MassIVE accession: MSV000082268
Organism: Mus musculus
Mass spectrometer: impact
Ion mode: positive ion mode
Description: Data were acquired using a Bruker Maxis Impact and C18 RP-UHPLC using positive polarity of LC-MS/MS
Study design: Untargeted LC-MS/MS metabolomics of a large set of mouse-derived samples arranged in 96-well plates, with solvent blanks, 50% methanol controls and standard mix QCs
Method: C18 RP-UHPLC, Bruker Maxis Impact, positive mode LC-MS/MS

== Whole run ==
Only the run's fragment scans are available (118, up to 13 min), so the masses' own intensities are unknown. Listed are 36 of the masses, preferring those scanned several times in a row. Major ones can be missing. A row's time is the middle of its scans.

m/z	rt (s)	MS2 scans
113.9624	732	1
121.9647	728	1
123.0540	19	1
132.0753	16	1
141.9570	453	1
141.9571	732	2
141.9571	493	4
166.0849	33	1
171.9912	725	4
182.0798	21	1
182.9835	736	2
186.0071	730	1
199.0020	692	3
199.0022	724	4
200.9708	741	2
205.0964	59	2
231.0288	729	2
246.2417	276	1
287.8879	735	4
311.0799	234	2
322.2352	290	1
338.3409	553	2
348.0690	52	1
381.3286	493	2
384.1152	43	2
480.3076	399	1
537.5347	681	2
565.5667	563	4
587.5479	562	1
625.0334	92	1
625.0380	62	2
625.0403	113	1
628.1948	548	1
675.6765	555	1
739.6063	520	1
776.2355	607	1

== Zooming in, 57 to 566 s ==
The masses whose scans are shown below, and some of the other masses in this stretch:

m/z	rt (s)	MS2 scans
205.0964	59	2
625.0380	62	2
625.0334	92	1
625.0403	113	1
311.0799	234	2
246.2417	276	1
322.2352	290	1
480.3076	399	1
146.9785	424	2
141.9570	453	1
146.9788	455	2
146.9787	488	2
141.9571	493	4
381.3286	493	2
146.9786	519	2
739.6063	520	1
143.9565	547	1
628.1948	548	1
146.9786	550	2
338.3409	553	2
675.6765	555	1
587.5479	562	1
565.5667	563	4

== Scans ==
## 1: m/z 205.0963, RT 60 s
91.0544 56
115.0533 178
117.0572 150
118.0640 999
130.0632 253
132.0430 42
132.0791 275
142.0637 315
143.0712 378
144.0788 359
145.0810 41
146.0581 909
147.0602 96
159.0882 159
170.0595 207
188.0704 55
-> The ion is C11H13N2O2+. This scan alone may not settle the call. Much of the strong signal is not assigned to this ion.

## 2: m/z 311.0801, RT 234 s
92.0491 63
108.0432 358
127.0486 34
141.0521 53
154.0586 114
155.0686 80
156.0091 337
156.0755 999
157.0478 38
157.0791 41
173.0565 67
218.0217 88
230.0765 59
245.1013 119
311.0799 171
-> [M+H]+ of C12H14N4O4S, probably Sulfadimethoxine, COc1cc(NS(=O)(=O)c2ccc(N)cc2)nc(OC)n1. Confidence 0.79. Class: Benzene and substituted derivatives.
Fragment ions:
- 92.0491: C6H6N+ from *c1ccc(N)cc1
- 156.0091: C4H4N4OS+•
- 156.0755: C6H10N3O2+ from *Nc1cc(OC)nc(OC)n1
- 173.0565: C6H9N2O4+
- 218.0217: C6H8N3O4S+ from *S(=O)(=O)Nc1cc(OC)nc(OC)n1
- 245.1013: C12H13N4O2+ loss of H2O2S
- 311.0799: precursor
Possible structures for C12H14N4O4S [M+H]+ (probability):
- Sulfadimethoxine, COc1cc(NS(=O)(=O)c2ccc(N)cc2)nc(OC)n1: 0.79
- sulphamoprine, COc1cc(OC)nc(NS(=O)(=O)c2ccc(N)cc2)n1: 0.09
- Sulfadoxine, COc1ncnc(NS(=O)(=O)c2ccc(N)cc2)c1OC: 0.05
- none of these: 0.07

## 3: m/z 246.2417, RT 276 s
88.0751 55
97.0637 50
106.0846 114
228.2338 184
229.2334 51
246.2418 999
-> The ion is C14H32NO2+. This scan alone may not settle the call.

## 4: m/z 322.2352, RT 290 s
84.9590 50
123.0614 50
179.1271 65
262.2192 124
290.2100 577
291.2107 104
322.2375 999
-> Likely formula C19H31NO3 ([M+H]+, ion C19H32NO3+). This scan alone may not settle the call. Confidence 0.81.
Fragment ions:
- 290.2100: C18H28NO2+ loss of CH4O
- 322.2375: precursor
Possible structures for C19H31NO3 [M+H]+ (probability):
- Penicolinate D, COC(=O)c1ccc(CCCCCCCCCCC(C)O)cn1: 0.08
- CCCCCCCCC1CCC(O)c2[nH]c(C)c(OC)c(=O)c21: 0.03
- none of these: 0.89

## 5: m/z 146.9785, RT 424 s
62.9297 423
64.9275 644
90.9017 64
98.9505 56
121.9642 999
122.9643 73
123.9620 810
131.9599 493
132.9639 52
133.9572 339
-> Likely inorganic or metal-containing ion. Confidence 0.80.

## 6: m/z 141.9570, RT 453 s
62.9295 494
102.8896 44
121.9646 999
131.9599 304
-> Likely inorganic or metal-containing ion. Confidence 0.80.

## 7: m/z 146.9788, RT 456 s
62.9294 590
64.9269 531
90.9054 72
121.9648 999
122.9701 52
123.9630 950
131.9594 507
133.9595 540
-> Likely inorganic or metal-containing ion. Confidence 0.80.

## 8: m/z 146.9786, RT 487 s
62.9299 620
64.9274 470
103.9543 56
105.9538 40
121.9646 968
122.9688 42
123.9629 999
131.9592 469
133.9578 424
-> Likely inorganic or metal-containing ion. Confidence 0.80.

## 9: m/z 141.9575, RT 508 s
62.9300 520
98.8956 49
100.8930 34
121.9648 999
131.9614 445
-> Likely inorganic or metal-containing ion. Confidence 0.80.

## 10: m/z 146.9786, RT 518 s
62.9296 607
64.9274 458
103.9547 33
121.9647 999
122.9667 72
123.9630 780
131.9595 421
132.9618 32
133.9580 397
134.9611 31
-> Likely inorganic or metal-containing ion. Confidence 0.80.

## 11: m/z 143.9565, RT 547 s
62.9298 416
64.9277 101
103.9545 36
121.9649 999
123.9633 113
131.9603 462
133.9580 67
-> Likely inorganic or metal-containing ion. Confidence 0.80.

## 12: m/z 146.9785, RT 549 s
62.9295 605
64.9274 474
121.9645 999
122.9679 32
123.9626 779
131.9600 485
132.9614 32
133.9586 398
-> Likely inorganic or metal-containing ion. Confidence 0.80.

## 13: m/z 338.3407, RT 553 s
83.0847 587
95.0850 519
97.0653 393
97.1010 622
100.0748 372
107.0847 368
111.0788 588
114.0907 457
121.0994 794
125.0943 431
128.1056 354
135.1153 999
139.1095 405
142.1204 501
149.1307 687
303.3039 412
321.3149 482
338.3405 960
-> Tentatively the lipid FA 22:1 amide (C22H43NO, [M+H]+). Confidence 0.50.
Fragment ions:
- 83.0847: C6H11+
- 95.0850: C7H11+
- 97.0653: C6H9O+
- 97.1010: C7H13+
- 100.0748: C5H10NO+
- 107.0847: C8H11+
- 114.0907: C6H12NO+
- 128.1056: C7H14NO+
- 135.1153: C10H15+
- 303.3039: C22H39+ loss of H2O + NH3
- 321.3149: C22H41O+ loss of NH3
- 338.3405: precursor

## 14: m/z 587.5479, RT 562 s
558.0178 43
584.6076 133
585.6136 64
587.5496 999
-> The ion is C36H72N2NaO2+. Another ion of the same compound would help confirm this.

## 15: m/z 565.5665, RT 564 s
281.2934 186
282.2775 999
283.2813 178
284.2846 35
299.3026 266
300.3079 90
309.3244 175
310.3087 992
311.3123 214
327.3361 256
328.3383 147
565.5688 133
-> [M+H]+ of C36H72N2O2; probably N-[2-(hexadecanoylamino)ethyl]octadecanamide, CCCCCCCCCCCCCCCCCC(=O)NCCNC(=O)CCCCCCCCCCCCCCC or a near isomer. Confidence 0.73. Class: Fatty Acyls.
Fragment ions:
- 281.2934: C18H37N2+
- 282.2775: C18H36NO+
- 309.3244: C20H41N2+
- 310.3087: C20H40NO+
- 327.3361: C20H43N2O+
- 565.5688: precursor

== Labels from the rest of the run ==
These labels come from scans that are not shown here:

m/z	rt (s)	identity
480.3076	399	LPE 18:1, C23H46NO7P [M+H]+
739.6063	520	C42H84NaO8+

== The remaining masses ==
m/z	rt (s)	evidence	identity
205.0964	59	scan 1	probably C11H13N2O2+ (the spectrum may be mixed)
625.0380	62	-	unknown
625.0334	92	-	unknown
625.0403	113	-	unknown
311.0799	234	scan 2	likely Sulfadimethoxine, C12H14N4O4S [M+H]+, often an added standard
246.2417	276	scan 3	probably C14H32NO2+
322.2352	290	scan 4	probably C19H31NO3 [M+H]+
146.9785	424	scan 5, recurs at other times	probably an inorganic or metal-containing ion (perhaps background, or a peak's tail)
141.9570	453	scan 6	probably an inorganic or metal-containing ion
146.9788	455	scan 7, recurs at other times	probably an inorganic or metal-containing ion (perhaps background, or a peak's tail)
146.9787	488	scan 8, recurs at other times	probably an inorganic or metal-containing ion (perhaps background, or a peak's tail)
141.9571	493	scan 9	probably an inorganic or metal-containing ion
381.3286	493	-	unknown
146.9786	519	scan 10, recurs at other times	probably an inorganic or metal-containing ion (perhaps background, or a peak's tail)
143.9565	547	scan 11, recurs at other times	probably an inorganic or metal-containing ion (perhaps background, or a peak's tail)
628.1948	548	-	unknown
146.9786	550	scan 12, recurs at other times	probably an inorganic or metal-containing ion (perhaps background, or a peak's tail)
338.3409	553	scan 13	tentatively FA 22:1 amide, C22H43NO [M+H]+, usually a lab contaminant
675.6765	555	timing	probably [2M+H]+ of the molecule that gives 338.3409 (tentatively FA 22:1 amide), usually a lab contaminant
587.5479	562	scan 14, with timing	probably [M+Na]+ of the molecule that gives 565.5667 (likely N-[2-(hexadecanoylamino)ethyl]octadecanamide or an isomer), usually a lab contaminant
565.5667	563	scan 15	likely N-[2-(hexadecanoylamino)ethyl]octadecanamide or an isomer, C36H72N2O2 [M+H]+, usually a lab contaminant

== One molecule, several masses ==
- At 553 s, 2 masses probably come from one molecule, tentatively FA 22:1 amide (C22H43NO), usually a lab contaminant: 338.3409 [M+H]+ and 675.6765 [2M+H]+.
- At 563 s, 2 masses probably come from one molecule, likely N-[2-(hexadecanoylamino)ethyl]octadecanamide or an isomer (C36H72N2O2), usually a lab contaminant: 565.5667 [M+H]+ and 587.5479 [M+Na]+.